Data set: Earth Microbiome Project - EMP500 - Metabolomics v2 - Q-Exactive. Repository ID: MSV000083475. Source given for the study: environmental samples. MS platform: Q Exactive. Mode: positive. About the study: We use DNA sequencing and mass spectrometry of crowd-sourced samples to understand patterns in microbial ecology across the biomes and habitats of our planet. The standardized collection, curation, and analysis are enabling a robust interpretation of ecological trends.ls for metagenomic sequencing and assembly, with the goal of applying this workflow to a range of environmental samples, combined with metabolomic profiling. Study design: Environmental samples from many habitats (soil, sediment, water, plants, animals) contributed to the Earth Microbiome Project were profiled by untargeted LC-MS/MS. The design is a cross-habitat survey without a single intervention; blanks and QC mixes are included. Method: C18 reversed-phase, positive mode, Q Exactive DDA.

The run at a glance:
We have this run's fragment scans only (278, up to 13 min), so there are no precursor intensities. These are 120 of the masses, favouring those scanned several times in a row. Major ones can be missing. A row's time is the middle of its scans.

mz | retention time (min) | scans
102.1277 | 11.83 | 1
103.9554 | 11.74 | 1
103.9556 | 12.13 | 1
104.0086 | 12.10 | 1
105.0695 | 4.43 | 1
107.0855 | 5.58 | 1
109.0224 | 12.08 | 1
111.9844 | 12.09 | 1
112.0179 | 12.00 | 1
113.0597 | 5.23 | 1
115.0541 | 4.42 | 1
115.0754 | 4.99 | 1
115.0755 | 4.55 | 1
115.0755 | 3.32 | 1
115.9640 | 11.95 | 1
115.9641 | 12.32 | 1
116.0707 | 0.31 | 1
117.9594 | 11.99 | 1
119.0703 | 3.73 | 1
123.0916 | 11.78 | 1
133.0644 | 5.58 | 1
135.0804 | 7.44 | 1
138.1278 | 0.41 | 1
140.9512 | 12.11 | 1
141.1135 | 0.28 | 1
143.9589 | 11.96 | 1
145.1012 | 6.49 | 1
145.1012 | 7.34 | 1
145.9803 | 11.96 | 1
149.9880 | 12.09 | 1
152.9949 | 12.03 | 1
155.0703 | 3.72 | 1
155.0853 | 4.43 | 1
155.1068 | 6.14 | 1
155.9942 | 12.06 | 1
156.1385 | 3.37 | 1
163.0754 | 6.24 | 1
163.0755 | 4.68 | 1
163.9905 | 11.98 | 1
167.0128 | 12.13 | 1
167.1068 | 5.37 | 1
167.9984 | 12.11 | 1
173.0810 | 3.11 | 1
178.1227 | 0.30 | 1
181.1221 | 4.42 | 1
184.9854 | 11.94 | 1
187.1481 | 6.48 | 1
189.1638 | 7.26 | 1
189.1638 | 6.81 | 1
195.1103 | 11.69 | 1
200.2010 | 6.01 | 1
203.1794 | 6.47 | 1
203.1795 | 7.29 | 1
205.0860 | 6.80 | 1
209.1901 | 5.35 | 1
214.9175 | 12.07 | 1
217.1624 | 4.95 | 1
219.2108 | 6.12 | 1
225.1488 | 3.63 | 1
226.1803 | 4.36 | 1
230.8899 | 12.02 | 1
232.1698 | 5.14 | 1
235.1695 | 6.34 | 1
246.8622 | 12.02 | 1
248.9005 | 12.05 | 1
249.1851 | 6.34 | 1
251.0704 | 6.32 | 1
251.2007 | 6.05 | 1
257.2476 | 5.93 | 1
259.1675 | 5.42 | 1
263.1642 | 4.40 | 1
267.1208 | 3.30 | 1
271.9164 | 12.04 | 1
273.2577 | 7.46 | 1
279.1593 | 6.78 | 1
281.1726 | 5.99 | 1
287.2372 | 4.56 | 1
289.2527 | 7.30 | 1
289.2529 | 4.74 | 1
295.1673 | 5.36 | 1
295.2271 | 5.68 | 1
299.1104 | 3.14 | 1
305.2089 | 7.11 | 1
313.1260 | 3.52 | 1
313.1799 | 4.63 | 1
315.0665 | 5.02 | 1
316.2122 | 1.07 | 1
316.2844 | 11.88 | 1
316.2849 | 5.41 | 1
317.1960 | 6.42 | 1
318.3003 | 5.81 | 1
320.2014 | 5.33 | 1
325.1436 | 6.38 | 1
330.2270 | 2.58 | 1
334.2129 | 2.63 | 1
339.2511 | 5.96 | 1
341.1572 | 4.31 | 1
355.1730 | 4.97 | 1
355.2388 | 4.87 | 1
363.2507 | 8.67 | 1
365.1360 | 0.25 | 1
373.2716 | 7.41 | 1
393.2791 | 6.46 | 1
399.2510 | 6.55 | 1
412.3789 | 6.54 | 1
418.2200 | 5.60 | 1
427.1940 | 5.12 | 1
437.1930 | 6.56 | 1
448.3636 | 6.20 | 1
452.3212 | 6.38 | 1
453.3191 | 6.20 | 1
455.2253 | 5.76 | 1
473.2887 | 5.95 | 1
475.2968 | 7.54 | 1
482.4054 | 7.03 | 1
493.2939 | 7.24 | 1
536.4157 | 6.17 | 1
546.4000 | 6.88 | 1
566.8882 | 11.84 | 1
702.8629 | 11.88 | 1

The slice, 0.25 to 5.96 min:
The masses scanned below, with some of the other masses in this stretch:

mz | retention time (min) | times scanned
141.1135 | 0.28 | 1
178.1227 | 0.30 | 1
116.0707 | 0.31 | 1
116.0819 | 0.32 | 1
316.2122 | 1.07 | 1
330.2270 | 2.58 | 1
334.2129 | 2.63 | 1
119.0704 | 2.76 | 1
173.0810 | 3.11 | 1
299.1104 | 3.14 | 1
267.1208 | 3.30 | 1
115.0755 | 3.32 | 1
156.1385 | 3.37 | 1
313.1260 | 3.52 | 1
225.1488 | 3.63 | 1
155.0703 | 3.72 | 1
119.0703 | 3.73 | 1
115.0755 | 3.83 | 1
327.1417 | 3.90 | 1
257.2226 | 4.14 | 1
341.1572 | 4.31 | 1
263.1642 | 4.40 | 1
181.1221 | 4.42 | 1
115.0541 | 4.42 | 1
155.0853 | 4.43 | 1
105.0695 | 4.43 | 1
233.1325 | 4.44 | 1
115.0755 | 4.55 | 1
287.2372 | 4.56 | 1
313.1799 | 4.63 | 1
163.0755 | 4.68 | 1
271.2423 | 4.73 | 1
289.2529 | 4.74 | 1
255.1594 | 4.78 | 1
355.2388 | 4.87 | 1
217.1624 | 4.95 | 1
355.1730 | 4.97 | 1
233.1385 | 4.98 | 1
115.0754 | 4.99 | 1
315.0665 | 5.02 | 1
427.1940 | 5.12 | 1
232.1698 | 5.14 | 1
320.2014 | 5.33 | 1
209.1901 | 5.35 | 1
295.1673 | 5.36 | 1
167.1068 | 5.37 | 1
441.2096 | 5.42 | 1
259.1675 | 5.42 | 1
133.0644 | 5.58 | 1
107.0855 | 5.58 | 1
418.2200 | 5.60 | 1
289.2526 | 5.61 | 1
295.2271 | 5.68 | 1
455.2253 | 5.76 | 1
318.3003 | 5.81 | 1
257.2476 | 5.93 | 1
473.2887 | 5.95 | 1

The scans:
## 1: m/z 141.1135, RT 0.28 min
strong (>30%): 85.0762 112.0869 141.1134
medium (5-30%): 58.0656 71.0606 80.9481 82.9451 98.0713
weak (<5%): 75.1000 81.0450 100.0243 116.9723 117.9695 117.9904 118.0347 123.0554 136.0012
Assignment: [M+H]+ of C6H12N4. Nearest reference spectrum Methenamine, N12CN3CN(CN(C3)C1)C2; the fit is partial, so an isomer is as likely.
Peaks:
m/z 58.0656 C3H8N+ (loss of C3H5N3)
m/z 71.0606 C3H7N2+ (loss of C3H6N2)
m/z 85.0762 C4H9N2+ (loss of C2H4N2)
m/z 98.0713 C4H8N3+ (loss of C2H5N)
m/z 112.0869 C5H10N3+ (loss of CH3N)
m/z 141.1134 precursor

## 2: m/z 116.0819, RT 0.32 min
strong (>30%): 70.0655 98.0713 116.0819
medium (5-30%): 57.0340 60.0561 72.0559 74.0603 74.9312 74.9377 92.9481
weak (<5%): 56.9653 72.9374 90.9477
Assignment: The ion is C4H10N3O+. (p = 1.00).
Peaks:
m/z 57.0340 C3H5O+ (loss of CH5N3)
m/z 74.0603 C3H8NO+ (loss of CH2N2)
m/z 98.0713 C4H8N3+ (loss of H2O)
m/z 116.0819 precursor
Candidates for C4H9N3O [M+H]+, with the chance of each:
0.34 2-amino-1,4,5,6-tetrahydropyrimidin-6-ol, NC1=NCCC(O)N1
0.04 2-(3-oxopropyl)guanidine, NC(N)=NCCC=O
0.62 something else

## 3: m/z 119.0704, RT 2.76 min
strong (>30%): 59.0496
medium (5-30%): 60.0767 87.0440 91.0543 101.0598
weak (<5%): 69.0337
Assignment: Likely formula C5H10O3 ([M+H]+, ion C5H11O3+). (p = 1.00).
Peaks:
m/z 59.0496 C3H7O+ (loss of C2H4O2)
m/z 69.0337 C4H5O+
m/z 87.0440 C4H7O2+ (loss of CH4O)
m/z 101.0598 C5H9O2+ (loss of H2O)
Candidates for C5H10O3 [M+H]+, with the chance of each:
0.19 COC(=O)CC(C)O
0.10 3-hydroxypentanoic acid, CCC(O)CC(=O)O
0.05 3-methoxybutanoic acid, COC(C)CC(=O)O
0.66 something else

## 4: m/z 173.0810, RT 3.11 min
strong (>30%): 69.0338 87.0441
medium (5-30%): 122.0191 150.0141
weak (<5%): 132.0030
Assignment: The ion is C8H13O4+. (p = 0.98).
Peaks:
m/z 69.0338 C4H5O+ (loss of C4H8O3)
m/z 87.0441 C4H7O2+ (loss of C4H6O2)

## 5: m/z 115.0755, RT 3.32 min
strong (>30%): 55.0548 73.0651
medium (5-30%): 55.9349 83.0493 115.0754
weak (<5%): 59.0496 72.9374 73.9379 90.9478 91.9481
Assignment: The ion is C6H11O2+. (p = 1.00).
Peaks:
m/z 55.0548 C4H7+ (loss of C2H4O2)
m/z 73.0651 C4H9O+ (loss of C2H2O)
m/z 83.0493 C5H7O+ (loss of CH4O)
m/z 115.0754 precursor

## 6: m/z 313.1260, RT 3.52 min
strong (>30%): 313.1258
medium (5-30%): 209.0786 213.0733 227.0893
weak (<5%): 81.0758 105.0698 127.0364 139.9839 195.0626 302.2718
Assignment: Likely formula C13H22O7 ([M+Na]+, ion C13H22NaO7+). (p = 0.98).
Peaks:
m/z 127.0364 C4H8NaO3+ (loss of C9H14O4)
m/z 195.0626 C8H12NaO4+ (loss of C5H10O3)
m/z 209.0786 C9H14NaO4+ (loss of C4H8O3)
m/z 213.0733 C8H14NaO5+ (loss of C5H8O2)
m/z 227.0893 C9H16NaO5+ (loss of C4H6O2)
m/z 313.1258 precursor
Candidates for C13H22O7 [M+Na]+, with the chance of each:
0.13 COC(=O)CC(C)OC(=O)CC(C)OC(=O)CC(C)O
0.87 something else

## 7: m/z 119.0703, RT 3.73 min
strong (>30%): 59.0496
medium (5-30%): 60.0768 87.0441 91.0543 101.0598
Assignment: Likely formula C5H10O3 ([M+H]+, ion C5H11O3+). (p = 0.99).
Peaks:
m/z 59.0496 C3H7O+ (loss of C2H4O2)
m/z 87.0441 C4H7O2+ (loss of CH4O)
m/z 101.0598 C5H9O2+ (loss of H2O)
Candidates for C5H10O3 [M+H]+, with the chance of each:
0.24 COC(=O)CC(C)O
0.10 3-hydroxypentanoic acid, CCC(O)CC(=O)O
0.05 3-methoxybutanoic acid, COC(C)CC(=O)O
0.61 something else

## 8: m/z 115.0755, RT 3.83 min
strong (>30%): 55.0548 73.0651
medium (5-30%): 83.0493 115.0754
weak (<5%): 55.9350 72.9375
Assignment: The ion is C6H11O2+. (p = 1.00).
Peaks:
m/z 55.0548 C4H7+ (loss of C2H4O2)
m/z 73.0651 C4H9O+ (loss of C2H2O)
m/z 83.0493 C5H7O+ (loss of CH4O)
m/z 115.0754 precursor

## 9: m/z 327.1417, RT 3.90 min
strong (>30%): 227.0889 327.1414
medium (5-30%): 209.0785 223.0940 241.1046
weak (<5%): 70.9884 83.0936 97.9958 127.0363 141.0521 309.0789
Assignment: Likely formula C14H24O7 ([M+Na]+, ion C14H24NaO7+). (p = 0.99).
Peaks:
m/z 127.0363 C4H8NaO3+
m/z 141.0521 C5H10NaO3+ (loss of C9H14O4)
m/z 209.0785 C9H14NaO4+ (loss of C5H10O3)
m/z 223.0940 C10H16NaO4+ (loss of C4H8O3)
m/z 227.0889 C9H16NaO5+ (loss of C5H8O2)
m/z 241.1046 C10H18NaO5+ (loss of C4H6O2)
m/z 327.1414 precursor

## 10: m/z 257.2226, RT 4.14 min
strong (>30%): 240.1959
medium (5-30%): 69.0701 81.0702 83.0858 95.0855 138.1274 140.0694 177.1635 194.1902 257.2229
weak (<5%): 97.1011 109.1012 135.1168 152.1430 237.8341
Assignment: Likely formula C14H28N2O2 ([M+H]+, ion C14H29N2O2+). (p = 0.77).
Peaks:
m/z 69.0701 C5H9+ (loss of C9H20N2O2)
m/z 81.0702 C6H9+ (loss of C8H20N2O2)
m/z 83.0858 C6H11+ (loss of C8H18N2O2)
m/z 95.0855 C7H11+ (loss of C7H18N2O2)
m/z 109.1012 C8H13+ (loss of C6H16N2O2)
m/z 135.1168 C10H15+
m/z 138.1274 C9H16N+ (loss of C5H13NO2)
m/z 152.1430 C10H18N+ (loss of C4H11NO2)
m/z 177.1635 C13H21+
m/z 194.1902 C13H24N+ (loss of CH5NO2)
m/z 240.1959 C14H26NO2+ (loss of NH3)
m/z 257.2229 precursor
Candidates, with the chance of each:
0.44 tetradecanediamide, NC(=O)CCCCCCCCCCCCC(N)=O as [M+H]+
0.07 13-cyanotridecanoic acid, N#CCCCCCCCCCCCCC(=O)O as [M+NH4]+
0.49 something else

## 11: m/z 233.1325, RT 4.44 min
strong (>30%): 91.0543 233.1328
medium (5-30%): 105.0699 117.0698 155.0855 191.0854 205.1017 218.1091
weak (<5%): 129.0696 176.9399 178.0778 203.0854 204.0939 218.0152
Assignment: The ion is C18H17+. (p = 1.00).
Peaks:
m/z 91.0543 C7H7+ (loss of C11H10)
m/z 105.0699 C8H9+ (loss of C10H8)
m/z 117.0698 C9H9+ (loss of C9H8)
m/z 129.0696 C10H9+ (loss of C8H8)
m/z 155.0855 C12H11+ (loss of C6H6)
m/z 191.0854 C15H11+ (loss of C3H6)
m/z 203.0854 C16H11+ (loss of C2H6)
m/z 205.1017 C16H13+ (loss of C2H4)
m/z 218.1091 C17H14+•
m/z 233.1328 precursor

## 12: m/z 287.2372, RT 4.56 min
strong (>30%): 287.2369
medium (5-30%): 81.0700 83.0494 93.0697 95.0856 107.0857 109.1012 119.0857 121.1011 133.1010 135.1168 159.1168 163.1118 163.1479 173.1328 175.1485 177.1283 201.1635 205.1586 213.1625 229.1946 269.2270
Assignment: The ion is C20H31O+. (p = 1.00).
Peaks:
m/z 81.0700 C6H9+
m/z 83.0494 C5H7O+
m/z 93.0697 C7H9+ (loss of C13H22O)
m/z 95.0856 C7H11+ (loss of C13H20O)
m/z 107.0857 C8H11+ (loss of C12H20O)
m/z 109.1012 C8H13+ (loss of C12H18O)
m/z 119.0857 C9H11+ (loss of C11H20O)
m/z 121.1011 C9H13+ (loss of C11H18O)
m/z 133.1010 C10H13+ (loss of C10H18O)
m/z 135.1168 C10H15+ (loss of C10H16O)
m/z 159.1168 C12H15+ (loss of C8H16O)
m/z 163.1118 C11H15O+ (loss of C9H16)
m/z 163.1479 C12H19+ (loss of C8H12O)
m/z 173.1328 C13H17+ (loss of C7H14O)
m/z 175.1485 C13H19+ (loss of C7H12O)
m/z 177.1283 C12H17O+ (loss of C8H14)
m/z 201.1635 C15H21+ (loss of C5H10O)
m/z 205.1586 C14H21O+ (loss of C6H10)
m/z 229.1946 C17H25+ (loss of C3H6O)
m/z 269.2270 C20H29+ (loss of H2O)
m/z 287.2369 precursor
Candidates for C20H32O2 [M+H-H2O]+, with the chance of each:
0.06 C=CC(C)(O)CCC1C(C)=CCC2C(C)(C)CC(=O)CC12C
0.05 CC(=CCO)CCC1C(C)=CCC2C(C)(C)CC(=O)CC12C
0.89 something else

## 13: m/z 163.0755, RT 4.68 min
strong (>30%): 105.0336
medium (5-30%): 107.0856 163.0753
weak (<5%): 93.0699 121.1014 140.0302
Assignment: The ion is C10H11O2+. (p = 1.00).
Peaks:
m/z 105.0336 C7H5O+ (loss of C3H6O)
m/z 107.0856 C8H11+ (loss of C2O2)
m/z 163.0753 precursor
Candidates for C10H10O2 [M+H]+, with the chance of each:
0.38 Allyl benzoate, C=CCOC(=O)c1ccccc1
0.10 Benzoylacetone, CC(=O)CC(=O)c1ccccc1
0.06 cyclopropyl benzoate, O=C(OC1CC1)c1ccccc1
0.46 something else

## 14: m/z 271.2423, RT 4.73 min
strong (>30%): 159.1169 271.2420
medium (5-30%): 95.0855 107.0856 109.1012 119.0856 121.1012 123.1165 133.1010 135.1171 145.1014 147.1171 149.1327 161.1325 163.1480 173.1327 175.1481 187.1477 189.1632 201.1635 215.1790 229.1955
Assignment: The ion is C20H31+. (p = 1.00).
Peaks:
m/z 95.0855 C7H11+ (loss of C13H20)
m/z 107.0856 C8H11+ (loss of C12H20)
m/z 109.1012 C8H13+ (loss of C12H18)
m/z 119.0856 C9H11+ (loss of C11H20)
m/z 121.1012 C9H13+ (loss of C11H18)
m/z 123.1165 C9H15+ (loss of C11H16)
m/z 133.1010 C10H13+ (loss of C10H18)
m/z 135.1171 C10H15+ (loss of C10H16)
m/z 145.1014 C11H13+ (loss of C9H18)
m/z 147.1171 C11H15+ (loss of C9H16)
m/z 149.1327 C11H17+ (loss of C9H14)
m/z 159.1169 C12H15+ (loss of C8H16)
m/z 161.1325 C12H17+ (loss of C8H14)
m/z 163.1480 C12H19+ (loss of C8H12)
m/z 173.1327 C13H17+ (loss of C7H14)
m/z 175.1481 C13H19+ (loss of C7H12)
m/z 187.1477 C14H19+ (loss of C6H12)
m/z 189.1632 C14H21+ (loss of C6H10)
m/z 201.1635 C15H21+ (loss of C5H10)
m/z 215.1790 C16H23+ (loss of C4H8)
m/z 229.1955 C17H25+ (loss of C3H6)
m/z 271.2420 precursor

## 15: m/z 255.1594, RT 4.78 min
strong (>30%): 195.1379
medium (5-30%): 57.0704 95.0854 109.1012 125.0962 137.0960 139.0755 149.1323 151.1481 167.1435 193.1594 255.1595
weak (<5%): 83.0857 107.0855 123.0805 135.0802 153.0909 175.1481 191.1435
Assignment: Likely formula C14H22O4 ([M+H]+, ion C14H23O4+). (p = 0.91).
Peaks:
m/z 57.0704 C4H9+ (loss of C10H14O4)
m/z 95.0854 C7H11+ (loss of C7H12O4)
m/z 109.1012 C8H13+ (loss of C6H10O4)
m/z 125.0962 C8H13O+ (loss of C6H10O3)
m/z 137.0960 C9H13O+ (loss of C5H10O3)
m/z 139.0755 C8H11O2+ (loss of C6H12O2)
m/z 149.1323 C11H17+ (loss of C3H6O4)
m/z 151.1481 C11H19+ (loss of C3H4O4)
m/z 153.0909 C9H13O2+ (loss of C5H10O2)
m/z 167.1435 C11H19O+ (loss of C3H4O3)
m/z 191.1435 C13H19O+ (loss of CH2O2 + H2O)
m/z 193.1594 C13H21O+ (loss of CH2O3)
m/z 195.1379 C12H19O2+ (loss of C2H4O2)
m/z 255.1595 precursor

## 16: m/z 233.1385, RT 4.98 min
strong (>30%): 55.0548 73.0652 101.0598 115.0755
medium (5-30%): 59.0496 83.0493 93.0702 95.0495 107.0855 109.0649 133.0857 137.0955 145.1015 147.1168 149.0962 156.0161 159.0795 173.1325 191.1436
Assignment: Likely formula C11H20O5 ([M+H]+, ion C11H21O5+). (p = 0.96).
Peaks:
m/z 55.0548 C4H7+ (loss of C7H14O5)
m/z 59.0496 C3H7O+ (loss of C8H14O4)
m/z 73.0652 C4H9O+ (loss of C7H12O4)
m/z 83.0493 C5H7O+ (loss of C6H14O4)
m/z 93.0702 C7H9+
m/z 95.0495 C6H7O+
m/z 101.0598 C5H9O2+ (loss of C6H12O3)
m/z 107.0855 C8H11+
m/z 109.0649 C7H9O+
m/z 115.0755 C6H11O2+ (loss of C5H10O3)
m/z 133.0857 C6H13O3+ (loss of C5H8O2)
m/z 137.0955 C9H13O+
m/z 149.0962 C10H13O+

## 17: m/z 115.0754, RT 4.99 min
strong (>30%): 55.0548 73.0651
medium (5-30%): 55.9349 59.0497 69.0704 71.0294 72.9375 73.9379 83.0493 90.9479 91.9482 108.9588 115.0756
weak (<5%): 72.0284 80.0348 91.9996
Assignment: The ion is C6H11O2+. (p = 1.00).
Peaks:
m/z 55.0548 C4H7+ (loss of C2H4O2)
m/z 59.0497 C3H7O+ (loss of C3H4O)
m/z 69.0704 C5H9+ (loss of CH2O2)
m/z 73.0651 C4H9O+ (loss of C2H2O)
m/z 83.0493 C5H7O+ (loss of CH4O)
m/z 115.0756 precursor

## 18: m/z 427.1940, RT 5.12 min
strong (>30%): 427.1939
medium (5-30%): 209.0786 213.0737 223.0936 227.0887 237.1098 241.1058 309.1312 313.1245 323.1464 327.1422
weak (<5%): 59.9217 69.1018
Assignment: Likely formula C19H32O9 ([M+Na]+, ion C19H32NaO9+). (p = 0.95).
Peaks:
m/z 209.0786 C9H14NaO4+
m/z 213.0737 C8H14NaO5+
m/z 223.0936 C10H16NaO4+
m/z 227.0887 C9H16NaO5+
m/z 237.1098 C11H18NaO4+ (loss of C8H14O5)
m/z 309.1312 C14H22NaO6+ (loss of C5H10O3)
m/z 323.1464 C15H24NaO6+ (loss of C4H8O3)
m/z 327.1422 C14H24NaO7+ (loss of C5H8O2)
m/z 427.1939 precursor

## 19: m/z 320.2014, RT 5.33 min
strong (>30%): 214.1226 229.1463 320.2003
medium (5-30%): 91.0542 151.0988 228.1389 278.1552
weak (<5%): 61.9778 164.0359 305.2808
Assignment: Likely formula C22H25NO ([M+H]+, ion C22H26NO+). (p = 0.91).
Peaks:
m/z 91.0542 C7H7+
m/z 151.0988 C9H13NO+•
m/z 214.1226 C14H16NO+ (loss of C8H10)
m/z 228.1389 C15H18NO+ (loss of C7H8)
m/z 229.1463 C15H19NO+•
m/z 320.2003 precursor

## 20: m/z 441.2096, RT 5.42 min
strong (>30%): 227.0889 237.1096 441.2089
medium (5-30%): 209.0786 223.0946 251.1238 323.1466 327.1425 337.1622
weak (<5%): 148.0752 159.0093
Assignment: Likely formula C20H34O9 ([M+Na]+, ion C20H34NaO9+). (p = 0.95).
Peaks:
m/z 209.0786 C9H14NaO4+
m/z 223.0946 C10H16NaO4+
m/z 227.0889 C9H16NaO5+
m/z 237.1096 C11H18NaO4+
m/z 323.1466 C15H24NaO6+ (loss of C5H10O3)
m/z 327.1425 C14H24NaO7+ (loss of C6H10O2)
m/z 337.1622 C16H26NaO6+ (loss of C4H8O3)
m/z 441.2089 precursor

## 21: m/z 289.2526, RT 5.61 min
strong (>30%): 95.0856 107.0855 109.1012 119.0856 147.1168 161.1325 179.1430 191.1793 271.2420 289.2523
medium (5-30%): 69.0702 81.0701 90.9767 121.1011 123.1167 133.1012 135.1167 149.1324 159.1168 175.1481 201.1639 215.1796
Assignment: The ion is C20H33O+. (p = 1.00).
Peaks:
m/z 69.0702 C5H9+
m/z 81.0701 C6H9+
m/z 95.0856 C7H11+ (loss of C13H22O)
m/z 107.0855 C8H11+ (loss of C12H22O)
m/z 109.1012 C8H13+ (loss of C12H20O)
m/z 119.0856 C9H11+ (loss of C11H22O)
m/z 121.1011 C9H13+ (loss of C11H20O)
m/z 123.1167 C9H15+ (loss of C11H18O)
m/z 133.1012 C10H13+ (loss of C10H20O)
m/z 135.1167 C10H15+ (loss of C10H18O)
m/z 147.1168 C11H15+ (loss of C9H18O)
m/z 149.1324 C11H17+ (loss of C9H16O)
m/z 159.1168 C12H15+ (loss of C8H18O)
m/z 161.1325 C12H17+ (loss of C8H16O)
m/z 175.1481 C13H19+ (loss of C7H14O)
m/z 179.1430 C12H19O+ (loss of C8H14)
m/z 191.1793 C14H23+ (loss of C6H10O)
m/z 201.1639 C15H21+ (loss of C5H12O)
m/z 215.1796 C16H23+ (loss of C4H10O)
m/z 271.2420 C20H31+ (loss of H2O)
m/z 289.2523 precursor

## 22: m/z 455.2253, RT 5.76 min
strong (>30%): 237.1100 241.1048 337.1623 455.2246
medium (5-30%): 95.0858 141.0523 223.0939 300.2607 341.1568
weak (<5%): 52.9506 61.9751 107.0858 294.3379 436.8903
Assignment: Likely formula C21H36O9 ([M+Na]+, ion C21H36NaO9+). (p = 0.98).
Peaks:
m/z 95.0858 C7H11+
m/z 107.0858 C8H11+
m/z 141.0523 C5H10NaO3+
m/z 223.0939 C10H16NaO4+
m/z 237.1100 C11H18NaO4+
m/z 241.1048 C10H18NaO5+
m/z 337.1623 C16H26NaO6+ (loss of C5H10O3)
m/z 341.1568 C15H26NaO7+ (loss of C6H10O2)
m/z 455.2246 precursor

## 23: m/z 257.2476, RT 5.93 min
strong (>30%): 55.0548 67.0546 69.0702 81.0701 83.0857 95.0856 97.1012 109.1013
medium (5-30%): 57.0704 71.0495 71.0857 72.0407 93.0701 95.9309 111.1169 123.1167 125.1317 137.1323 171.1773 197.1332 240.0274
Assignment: The ion is C16H33O2+. (p = 1.00).
Peaks:
m/z 55.0548 C4H7+
m/z 57.0704 C4H9+
m/z 67.0546 C5H7+
m/z 69.0702 C5H9+ (loss of C11H24O2)
m/z 71.0495 C4H7O+ (loss of C12H26O)
m/z 71.0857 C5H11+ (loss of C11H22O2)
m/z 81.0701 C6H9+
m/z 83.0857 C6H11+ (loss of C10H22O2)
m/z 93.0701 C7H9+
m/z 95.0856 C7H11+
m/z 97.1012 C7H13+ (loss of C9H20O2)
m/z 109.1013 C8H13+
m/z 111.1169 C8H15+ (loss of C8H18O2)
m/z 123.1167 C9H15+
m/z 125.1317 C9H17+ (loss of C7H16O2)
m/z 137.1323 C10H17+
Candidates for C16H32O2 [M+H]+, with the chance of each:
0.09 16-hydroxyhexadecan-2-one, CC(=O)CCCCCCCCCCCCCCO
0.08 OCCCCCCC=CCCCCCCCCO (in silico)
0.83 something else

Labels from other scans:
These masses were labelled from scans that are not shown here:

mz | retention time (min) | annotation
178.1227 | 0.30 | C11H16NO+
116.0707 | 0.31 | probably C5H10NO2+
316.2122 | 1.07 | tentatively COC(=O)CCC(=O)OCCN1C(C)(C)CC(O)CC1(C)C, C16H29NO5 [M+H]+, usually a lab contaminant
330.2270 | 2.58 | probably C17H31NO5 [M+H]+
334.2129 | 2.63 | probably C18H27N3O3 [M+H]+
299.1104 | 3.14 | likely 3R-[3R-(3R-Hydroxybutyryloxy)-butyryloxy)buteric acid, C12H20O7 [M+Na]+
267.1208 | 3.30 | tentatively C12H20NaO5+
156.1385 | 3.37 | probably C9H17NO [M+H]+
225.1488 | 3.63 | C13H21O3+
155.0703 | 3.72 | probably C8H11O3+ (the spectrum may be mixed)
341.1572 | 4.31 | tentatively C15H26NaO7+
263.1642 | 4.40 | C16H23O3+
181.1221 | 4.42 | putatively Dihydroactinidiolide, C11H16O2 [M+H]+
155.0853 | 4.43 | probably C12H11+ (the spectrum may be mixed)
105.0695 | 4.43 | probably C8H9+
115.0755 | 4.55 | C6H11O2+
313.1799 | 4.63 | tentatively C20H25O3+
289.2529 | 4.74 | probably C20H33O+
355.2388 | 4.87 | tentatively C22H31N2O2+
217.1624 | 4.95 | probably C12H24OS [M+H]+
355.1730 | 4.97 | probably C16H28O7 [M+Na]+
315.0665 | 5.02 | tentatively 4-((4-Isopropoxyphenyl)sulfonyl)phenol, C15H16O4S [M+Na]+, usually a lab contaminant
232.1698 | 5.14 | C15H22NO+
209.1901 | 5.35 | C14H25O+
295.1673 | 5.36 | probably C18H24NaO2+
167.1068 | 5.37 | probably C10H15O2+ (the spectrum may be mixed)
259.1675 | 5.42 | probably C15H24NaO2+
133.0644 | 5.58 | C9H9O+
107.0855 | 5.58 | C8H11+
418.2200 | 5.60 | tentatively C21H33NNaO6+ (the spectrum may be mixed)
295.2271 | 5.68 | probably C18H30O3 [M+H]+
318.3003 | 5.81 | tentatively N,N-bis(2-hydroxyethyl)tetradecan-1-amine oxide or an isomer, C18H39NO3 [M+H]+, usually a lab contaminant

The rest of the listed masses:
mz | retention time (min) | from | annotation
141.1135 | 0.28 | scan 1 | tentatively Methenamine or an isomer, C6H12N4 [M+H]+, usually a lab contaminant
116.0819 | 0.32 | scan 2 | C4H10N3O+
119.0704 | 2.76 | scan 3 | probably C5H10O3 [M+H]+
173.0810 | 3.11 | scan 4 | C8H13O4+
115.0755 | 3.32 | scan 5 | C6H11O2+
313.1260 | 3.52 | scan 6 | probably C13H22O7 [M+Na]+
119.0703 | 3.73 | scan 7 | probably C5H10O3 [M+H]+
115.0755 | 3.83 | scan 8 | C6H11O2+
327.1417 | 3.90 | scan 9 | probably C14H24O7 [M+Na]+
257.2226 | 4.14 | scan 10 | probably C14H28N2O2 [M+H]+
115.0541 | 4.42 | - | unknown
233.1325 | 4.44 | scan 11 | C18H17+
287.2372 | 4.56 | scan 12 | C20H31O+
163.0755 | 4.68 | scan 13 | C10H11O2+
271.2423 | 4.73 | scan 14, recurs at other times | C20H31+ (perhaps background, or a peak's tail)
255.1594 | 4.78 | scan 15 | probably C14H22O4 [M+H]+
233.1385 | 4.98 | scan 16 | probably C11H20O5 [M+H]+
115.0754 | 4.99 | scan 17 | C6H11O2+
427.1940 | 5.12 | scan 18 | probably C19H32O9 [M+Na]+
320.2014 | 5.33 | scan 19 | probably C22H25NO [M+H]+
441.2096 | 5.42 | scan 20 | probably C20H34O9 [M+Na]+
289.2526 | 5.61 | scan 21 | C20H33O+
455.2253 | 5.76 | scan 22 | probably C21H36O9 [M+Na]+
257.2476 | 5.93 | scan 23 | C16H33O2+
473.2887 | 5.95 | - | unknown